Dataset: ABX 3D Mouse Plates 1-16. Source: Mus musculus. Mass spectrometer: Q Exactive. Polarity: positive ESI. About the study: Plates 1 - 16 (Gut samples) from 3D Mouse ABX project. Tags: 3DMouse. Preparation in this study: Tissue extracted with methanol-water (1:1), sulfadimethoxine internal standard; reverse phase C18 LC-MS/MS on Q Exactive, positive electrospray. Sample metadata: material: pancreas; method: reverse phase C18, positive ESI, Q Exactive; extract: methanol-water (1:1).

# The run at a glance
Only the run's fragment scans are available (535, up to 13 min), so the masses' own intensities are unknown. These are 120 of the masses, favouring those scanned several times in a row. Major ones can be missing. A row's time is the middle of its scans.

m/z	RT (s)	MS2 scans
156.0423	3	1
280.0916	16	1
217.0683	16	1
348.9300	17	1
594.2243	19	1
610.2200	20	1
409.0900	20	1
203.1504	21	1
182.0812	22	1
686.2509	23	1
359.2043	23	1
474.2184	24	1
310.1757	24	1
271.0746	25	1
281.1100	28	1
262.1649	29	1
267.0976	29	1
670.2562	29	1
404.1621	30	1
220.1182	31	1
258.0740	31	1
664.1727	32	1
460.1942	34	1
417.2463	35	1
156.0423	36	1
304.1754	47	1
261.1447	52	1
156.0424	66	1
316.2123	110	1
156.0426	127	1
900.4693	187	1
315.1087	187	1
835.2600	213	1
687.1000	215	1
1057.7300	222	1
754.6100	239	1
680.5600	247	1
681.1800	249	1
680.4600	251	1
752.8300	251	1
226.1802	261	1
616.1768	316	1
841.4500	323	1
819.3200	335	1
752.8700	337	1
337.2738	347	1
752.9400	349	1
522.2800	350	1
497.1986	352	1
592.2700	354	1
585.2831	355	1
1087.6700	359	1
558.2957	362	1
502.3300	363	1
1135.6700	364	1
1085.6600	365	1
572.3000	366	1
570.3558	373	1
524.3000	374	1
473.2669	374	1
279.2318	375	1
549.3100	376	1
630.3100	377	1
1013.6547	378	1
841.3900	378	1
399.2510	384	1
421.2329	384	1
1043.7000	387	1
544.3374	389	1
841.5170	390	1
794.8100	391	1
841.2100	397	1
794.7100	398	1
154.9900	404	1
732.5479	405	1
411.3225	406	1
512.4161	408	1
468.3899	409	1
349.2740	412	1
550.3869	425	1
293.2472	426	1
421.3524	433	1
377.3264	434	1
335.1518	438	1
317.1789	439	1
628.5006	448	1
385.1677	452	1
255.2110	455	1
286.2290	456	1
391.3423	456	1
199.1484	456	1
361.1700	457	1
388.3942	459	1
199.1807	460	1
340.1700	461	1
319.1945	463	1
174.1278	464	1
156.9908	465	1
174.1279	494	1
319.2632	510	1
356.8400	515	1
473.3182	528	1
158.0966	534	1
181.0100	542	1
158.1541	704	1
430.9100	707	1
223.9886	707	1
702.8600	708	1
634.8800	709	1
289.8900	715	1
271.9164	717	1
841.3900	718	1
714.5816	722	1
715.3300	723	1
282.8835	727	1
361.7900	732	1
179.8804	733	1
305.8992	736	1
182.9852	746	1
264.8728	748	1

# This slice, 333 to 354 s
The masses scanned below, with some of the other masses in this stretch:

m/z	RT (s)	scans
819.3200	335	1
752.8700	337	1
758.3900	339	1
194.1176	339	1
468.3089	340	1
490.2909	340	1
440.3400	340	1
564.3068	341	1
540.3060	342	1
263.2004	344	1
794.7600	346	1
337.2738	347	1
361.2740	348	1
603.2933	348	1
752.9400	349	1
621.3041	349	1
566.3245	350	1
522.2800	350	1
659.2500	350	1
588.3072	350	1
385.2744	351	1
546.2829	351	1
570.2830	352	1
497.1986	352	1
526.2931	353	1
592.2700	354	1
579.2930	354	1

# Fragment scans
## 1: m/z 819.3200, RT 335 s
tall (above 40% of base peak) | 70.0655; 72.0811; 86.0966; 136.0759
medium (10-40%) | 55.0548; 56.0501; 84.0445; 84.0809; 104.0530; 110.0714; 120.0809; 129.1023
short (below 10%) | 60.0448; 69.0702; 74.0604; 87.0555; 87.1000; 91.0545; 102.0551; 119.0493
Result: Low-mass fragments fit 136.0759 C8H10NO+, 129.1023 C6H13N2O+, 120.0809 C8H10N+, 110.0714 C5H8N3+, 102.0551 C4H8NO2+, 91.0545 C7H7+, 87.0555 C3H7N2O+, 86.0966 C5H12N+, 84.0809 C5H10N+, 84.0445 C4H6NO+, 74.0604 C3H8NO+, 72.0811 C4H10N+, 70.0655 C4H8N+, 69.0702 C5H9+, 60.0448 C2H6NO+, 56.0501 C3H6N+, 55.0548 C4H7+. Often a marker: 136.0759 (tyrosine immonium), 120.0809 (phenylalanine immonium), 110.0714 (histidine immonium); isomers are possible. No confident formula. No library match.

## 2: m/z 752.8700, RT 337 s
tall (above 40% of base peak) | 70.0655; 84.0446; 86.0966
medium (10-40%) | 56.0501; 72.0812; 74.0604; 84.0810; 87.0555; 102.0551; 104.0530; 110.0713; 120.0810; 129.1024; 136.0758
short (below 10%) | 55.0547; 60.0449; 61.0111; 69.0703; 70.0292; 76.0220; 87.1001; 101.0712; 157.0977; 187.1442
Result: Low-mass fragments fit 136.0758 C8H10NO+, 129.1024 C6H13N2O+, 120.0810 C8H10N+, 110.0713 C5H8N3+, 102.0551 C4H8NO2+, 101.0712 C4H9N2O+, 87.0555 C3H7N2O+, 86.0966 C5H12N+, 84.0810 C5H10N+, 84.0446 C4H6NO+, 74.0604 C3H8NO+, 72.0812 C4H10N+, 70.0655 C4H8N+, 70.0292 C3H4NO+, 69.0703 C5H9+, 60.0449 C2H6NO+, 56.0501 C3H6N+, 55.0547 C4H7+. Often a marker: 136.0758 (tyrosine immonium), 120.0810 (phenylalanine immonium), 86.0966 (leucine or isoleucine immonium); isomers are possible. No confident formula. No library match.

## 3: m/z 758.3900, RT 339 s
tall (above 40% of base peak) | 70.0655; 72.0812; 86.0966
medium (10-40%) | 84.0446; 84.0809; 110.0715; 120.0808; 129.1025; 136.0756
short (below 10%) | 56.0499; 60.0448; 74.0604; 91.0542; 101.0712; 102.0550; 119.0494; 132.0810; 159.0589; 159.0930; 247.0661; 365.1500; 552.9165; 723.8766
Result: Low-mass fragments fit 136.0756 C8H10NO+, 129.1025 C6H13N2O+, 120.0808 C8H10N+, 110.0715 C5H8N3+, 102.0550 C4H8NO2+, 86.0966 C5H12N+, 84.0809 C5H10N+, 84.0446 C4H6NO+, 74.0604 C3H8NO+, 72.0812 C4H10N+, 70.0655 C4H8N+, 60.0448 C2H6NO+, 56.0499 C3H6N+. Often a marker: 136.0756 (tyrosine immonium), 120.0808 (phenylalanine immonium), 110.0715 (histidine immonium); isomers are possible. No confident formula. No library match.

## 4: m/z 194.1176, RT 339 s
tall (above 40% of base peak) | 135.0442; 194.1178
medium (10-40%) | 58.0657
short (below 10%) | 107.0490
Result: [M]+ of C11H16NO2; best candidate, uncertain: (4-carboxyphenyl)methyl-trimethylazanium, C[N+](C)(C)Cc1ccc(C(=O)O)cc1. Confidence 0.58.
Structure candidates for C11H16NO2 [M]+, most likely first: (4-carboxyphenyl)methyl-trimethylazanium, C[N+](C)(C)Cc1ccc(C(=O)O)cc1 (0.58) | (3-carboxyphenyl)methyl-trimethylazanium, C[N+](C)(C)Cc1cccc(C(=O)O)c1 (0.06) | none of these (0.36)
Annotated peaks: 58.0657 C3H8N+ | 107.0490 C7H7O+ (loss of C4H9NO) | 135.0442 C8H7O2+ (loss of C3H9N) | 194.1178 precursor

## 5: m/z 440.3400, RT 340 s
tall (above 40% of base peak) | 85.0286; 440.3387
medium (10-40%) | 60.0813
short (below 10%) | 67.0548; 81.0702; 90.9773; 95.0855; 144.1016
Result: Low-mass fragments fit 95.0855 C7H11+, 85.0286 C4H5O2+, 81.0702 C6H9+, 60.0813 C3H10N+. Often a marker: 85.0286 (the acylcarnitine marker); isomers are possible. No confident formula. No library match.

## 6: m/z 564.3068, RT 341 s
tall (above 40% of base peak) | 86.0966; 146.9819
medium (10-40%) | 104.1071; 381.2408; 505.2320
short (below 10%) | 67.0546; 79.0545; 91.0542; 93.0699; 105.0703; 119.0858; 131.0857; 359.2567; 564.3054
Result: Likely the lipid LPC 20:5 (C28H48NO7P, [M+Na]+). Confidence 0.81.
Annotated peaks: 67.0546 C5H7+ | 79.0545 C6H7+ | 86.0966 C5H12N+ | 104.1071 C5H14NO+ | 131.0857 C10H11+ | 146.9819 C2H5NaO4P+ | 505.2320 C25H39NaO7P+ (loss of C3H9N) | 564.3054 precursor

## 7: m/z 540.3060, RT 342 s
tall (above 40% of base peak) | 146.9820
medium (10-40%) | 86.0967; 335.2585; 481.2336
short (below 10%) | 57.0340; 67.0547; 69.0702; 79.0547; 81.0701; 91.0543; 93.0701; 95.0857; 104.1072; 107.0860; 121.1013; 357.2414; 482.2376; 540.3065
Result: Tentatively the lipid LPC 18:3 (C26H48NO7P, [M+Na]+). Confidence 0.64.
Annotated peaks: 67.0547 C5H7+ | 69.0702 C5H9+ | 79.0547 C6H7+ | 81.0701 C6H9+ | 86.0967 C5H12N+ | 91.0543 C7H7+ | 93.0701 C7H9+ | 95.0857 C7H11+ | 104.1072 C5H14NO+ | 107.0860 C8H11+ | 121.1013 C9H13+ | 146.9820 C2H5NaO4P+ | 335.2585 C21H35O3+ | 481.2336 C23H39NaO7P+ (loss of C3H9N) | 540.3065 precursor

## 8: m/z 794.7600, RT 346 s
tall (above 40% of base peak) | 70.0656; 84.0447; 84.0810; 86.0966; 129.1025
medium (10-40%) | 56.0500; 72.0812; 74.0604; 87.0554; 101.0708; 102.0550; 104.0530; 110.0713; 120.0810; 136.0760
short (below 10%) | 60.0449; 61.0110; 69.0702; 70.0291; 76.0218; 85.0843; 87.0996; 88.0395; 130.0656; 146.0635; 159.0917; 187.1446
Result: Low-mass fragments fit 136.0760 C8H10NO+, 129.1025 C6H13N2O+, 120.0810 C8H10N+, 110.0713 C5H8N3+, 102.0550 C4H8NO2+, 101.0708 C4H9N2O+, 88.0395 C3H6NO2+, 87.0554 C3H7N2O+, 86.0966 C5H12N+, 84.0810 C5H10N+, 84.0447 C4H6NO+, 74.0604 C3H8NO+, 72.0812 C4H10N+, 70.0656 C4H8N+, 69.0702 C5H9+, 60.0449 C2H6NO+, 56.0500 C3H6N+. Often a marker: 120.0810 (phenylalanine immonium), 110.0713 (histidine immonium), 86.0966 (leucine or isoleucine immonium); isomers are possible. No confident formula. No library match.

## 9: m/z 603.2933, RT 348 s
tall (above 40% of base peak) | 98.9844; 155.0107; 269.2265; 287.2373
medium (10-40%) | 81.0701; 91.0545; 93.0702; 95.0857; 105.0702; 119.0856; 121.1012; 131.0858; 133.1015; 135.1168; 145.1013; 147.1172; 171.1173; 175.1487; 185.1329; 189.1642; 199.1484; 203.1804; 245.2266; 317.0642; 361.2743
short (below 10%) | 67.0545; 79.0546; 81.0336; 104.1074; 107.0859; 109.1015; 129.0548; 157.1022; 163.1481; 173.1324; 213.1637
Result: Ion formula probably C29H48O11P+. Confidence 0.69.
Annotated peaks: 67.0545 C5H7+ | 79.0546 C6H7+ | 81.0701 C6H9+ | 91.0545 C7H7+ | 93.0702 C7H9+ | 95.0857 C7H11+ | 98.9844 H4O4P+ | 105.0702 C8H9+ | 107.0859 C8H11+ | 109.1015 C8H13+ | 119.0856 C9H11+ | 121.1012 C9H13+ | 129.0548 C6H9O3+ | 131.0858 C10H11+ | 133.1015 C10H13+ | 135.1168 C10H15+ | 145.1013 C11H13+ | 147.1172 C11H15+ | 155.0107 C3H8O5P+ | 157.1022 C12H13+ | 163.1481 C12H19+ | 171.1173 C13H15+ | 173.1324 C13H17+ | 175.1487 C13H19+ | 185.1329 C14H17+ | 189.1642 C14H21+ | 199.1484 C15H19+ | 203.1804 C15H23+ | 213.1637 C16H21+ | 245.2266 C18H29+ | 269.2265 C20H29+ | 287.2373 C20H31O+ | 317.0642 C9H18O10P+ | 361.2743 C23H37O3+

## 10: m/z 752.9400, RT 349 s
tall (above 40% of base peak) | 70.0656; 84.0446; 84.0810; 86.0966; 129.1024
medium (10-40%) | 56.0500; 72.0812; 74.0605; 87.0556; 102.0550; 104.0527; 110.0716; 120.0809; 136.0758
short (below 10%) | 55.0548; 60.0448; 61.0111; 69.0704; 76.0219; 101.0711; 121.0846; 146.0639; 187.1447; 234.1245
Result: Low-mass fragments fit 136.0758 C8H10NO+, 129.1024 C6H13N2O+, 120.0809 C8H10N+, 110.0716 C5H8N3+, 102.0550 C4H8NO2+, 101.0711 C4H9N2O+, 87.0556 C3H7N2O+, 86.0966 C5H12N+, 84.0810 C5H10N+, 84.0446 C4H6NO+, 74.0605 C3H8NO+, 72.0812 C4H10N+, 70.0656 C4H8N+, 56.0500 C3H6N+. Often a marker: 136.0758 (tyrosine immonium), 120.0809 (phenylalanine immonium), 86.0966 (leucine or isoleucine immonium); isomers are possible. No confident formula. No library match.

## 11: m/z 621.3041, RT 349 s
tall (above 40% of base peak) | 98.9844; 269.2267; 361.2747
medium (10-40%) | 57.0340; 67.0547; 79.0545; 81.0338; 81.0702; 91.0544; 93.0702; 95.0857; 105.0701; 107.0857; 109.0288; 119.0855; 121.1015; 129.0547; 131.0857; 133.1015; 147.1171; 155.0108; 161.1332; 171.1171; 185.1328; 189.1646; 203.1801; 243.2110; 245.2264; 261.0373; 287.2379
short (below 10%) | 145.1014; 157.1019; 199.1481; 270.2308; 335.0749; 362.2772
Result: Tentatively the lipid LPI 20:4 (C29H49O12P, [M+H]+). Confidence 0.63.
Annotated peaks: 57.0340 C3H5O+ | 67.0547 C5H7+ | 79.0545 C6H7+ | 81.0338 C5H5O+ | 81.0702 C6H9+ | 91.0544 C7H7+ | 93.0702 C7H9+ | 95.0857 C7H11+ | 98.9844 H4O4P+ | 105.0701 C8H9+ | 107.0857 C8H11+ | 109.0288 C6H5O2+ | 119.0855 C9H11+ | 121.1015 C9H13+ | 129.0547 C6H9O3+ | 131.0857 C10H11+ | 133.1015 C10H13+ | 145.1014 C11H13+ | 147.1171 C11H15+ | 155.0108 C3H8O5P+ | 157.1019 C12H13+ | 161.1332 C12H17+ | 171.1171 C13H15+ | 185.1328 C14H17+ | 189.1646 C14H21+ | 199.1481 C15H19+ | 203.1801 C15H23+ | 243.2110 C18H27+ | 245.2264 C18H29+ | 261.0373 C6H14O9P+ | 269.2267 C20H29+ | 287.2379 C20H31O+ | 335.0749 C9H20O11P+ | 361.2747 C23H37O3+

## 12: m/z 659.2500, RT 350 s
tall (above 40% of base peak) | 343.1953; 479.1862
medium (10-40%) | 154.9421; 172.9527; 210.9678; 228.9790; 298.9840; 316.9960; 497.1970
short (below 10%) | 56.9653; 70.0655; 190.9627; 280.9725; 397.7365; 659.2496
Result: Mass differences fit C6H10O5 to 497.1970, C6H12O6 to 479.1862. No confident formula. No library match.

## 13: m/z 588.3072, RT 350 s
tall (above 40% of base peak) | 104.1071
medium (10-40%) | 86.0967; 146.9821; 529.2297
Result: Tentatively the lipid LPC 22:7 (C30H48NO7P, [M+Na]+). Confidence 0.58.
Annotated peaks: 86.0967 C5H12N+ | 104.1071 C5H14NO+ | 146.9821 C2H5NaO4P+

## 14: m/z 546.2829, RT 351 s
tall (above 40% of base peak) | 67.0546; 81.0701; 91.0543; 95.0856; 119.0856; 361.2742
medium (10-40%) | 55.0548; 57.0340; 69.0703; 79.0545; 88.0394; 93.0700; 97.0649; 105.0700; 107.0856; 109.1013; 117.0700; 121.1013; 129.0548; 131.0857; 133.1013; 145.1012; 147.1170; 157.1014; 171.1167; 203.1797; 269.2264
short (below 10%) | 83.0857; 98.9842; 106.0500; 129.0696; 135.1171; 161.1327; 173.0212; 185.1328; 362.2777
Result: Tentatively the lipid LPS 20:4 (C26H44NO9P, [M+H]+). Confidence 0.54.
Annotated peaks: 55.0548 C4H7+ | 57.0340 C3H5O+ | 67.0546 C5H7+ | 69.0703 C5H9+ | 79.0545 C6H7+ | 81.0701 C6H9+ | 83.0857 C6H11+ | 88.0394 C3H6NO2+ | 91.0543 C7H7+ | 93.0700 C7H9+ | 95.0856 C7H11+ | 97.0649 C6H9O+ | 98.9842 H4O4P+ | 105.0700 C8H9+ | 106.0500 C3H8NO3+ | 107.0856 C8H11+ | 109.1013 C8H13+ | 117.0700 C9H9+ | 119.0856 C9H11+ | 121.1013 C9H13+ | 129.0548 C6H9O3+ | 129.0696 C10H9+ | 131.0857 C10H11+ | 133.1013 C10H13+ | 135.1171 C10H15+ | 145.1012 C11H13+ | 147.1170 C11H15+ | 157.1014 C12H13+ | 161.1327 C12H17+ | 171.1167 C13H15+ | 173.0212 C3H10O6P+ | 185.1328 C14H17+ | 203.1797 C15H23+ | 269.2264 C20H29+ | 361.2742 C23H37O3+

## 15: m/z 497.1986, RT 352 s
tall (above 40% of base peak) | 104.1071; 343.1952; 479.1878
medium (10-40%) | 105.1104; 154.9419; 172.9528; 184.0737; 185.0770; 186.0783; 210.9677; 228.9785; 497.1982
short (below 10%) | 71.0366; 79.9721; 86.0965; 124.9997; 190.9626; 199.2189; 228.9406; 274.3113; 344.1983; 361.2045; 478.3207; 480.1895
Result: Mass differences fit H2O to 479.1878. Low-mass fragments fit 104.1071 C5H14NO+, 86.0965 C5H12N+. Often a marker: 104.1071 (choline); isomers are possible. No confident formula. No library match.

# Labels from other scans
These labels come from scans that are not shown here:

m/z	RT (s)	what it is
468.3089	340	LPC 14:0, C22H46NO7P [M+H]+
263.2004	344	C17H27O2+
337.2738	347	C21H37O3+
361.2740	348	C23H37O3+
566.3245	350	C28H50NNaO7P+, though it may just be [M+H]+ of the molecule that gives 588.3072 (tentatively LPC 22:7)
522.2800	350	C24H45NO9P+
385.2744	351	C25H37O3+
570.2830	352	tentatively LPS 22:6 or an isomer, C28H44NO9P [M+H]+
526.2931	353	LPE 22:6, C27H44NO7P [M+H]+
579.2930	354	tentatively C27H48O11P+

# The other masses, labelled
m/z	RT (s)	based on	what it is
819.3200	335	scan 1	unassigned
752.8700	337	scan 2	unassigned
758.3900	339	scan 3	unassigned
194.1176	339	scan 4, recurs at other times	tentatively (4-carboxyphenyl)methyl-trimethylazanium, C11H16NO2 [M]+, usually a lab contaminant (perhaps background, or a peak's tail)
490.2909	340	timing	probably [M+Na]+ of the molecule that gives 468.3089 (LPC 14:0)
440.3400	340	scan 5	unassigned
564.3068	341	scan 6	likely LPC 20:5, C28H48NO7P [M+Na]+
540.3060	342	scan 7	tentatively LPC 18:3, C26H48NO7P [M+Na]+
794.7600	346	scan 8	unassigned
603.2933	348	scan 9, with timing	probably [M+H-H2O]+ of the molecule that gives 621.3041 (tentatively LPI 20:4)
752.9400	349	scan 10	unassigned
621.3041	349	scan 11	tentatively LPI 20:4, C29H49O12P [M+H]+
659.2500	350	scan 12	unassigned
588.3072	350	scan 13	tentatively LPC 22:7, C30H48NO7P [M+Na]+
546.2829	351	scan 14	tentatively LPS 20:4, C26H44NO9P [M+H]+
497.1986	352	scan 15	unassigned
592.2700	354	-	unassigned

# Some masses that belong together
- At 340 s, 2 masses probably come from one molecule, LPC 14:0 (C22H46NO7P): 468.3089 [M+H]+ and 490.2909 [M+Na]+.
- At 349 s, 2 masses probably come from one molecule, tentatively LPI 20:4 (C29H49O12P): 621.3041 [M+H]+ and 603.2933 [M+H-H2O]+.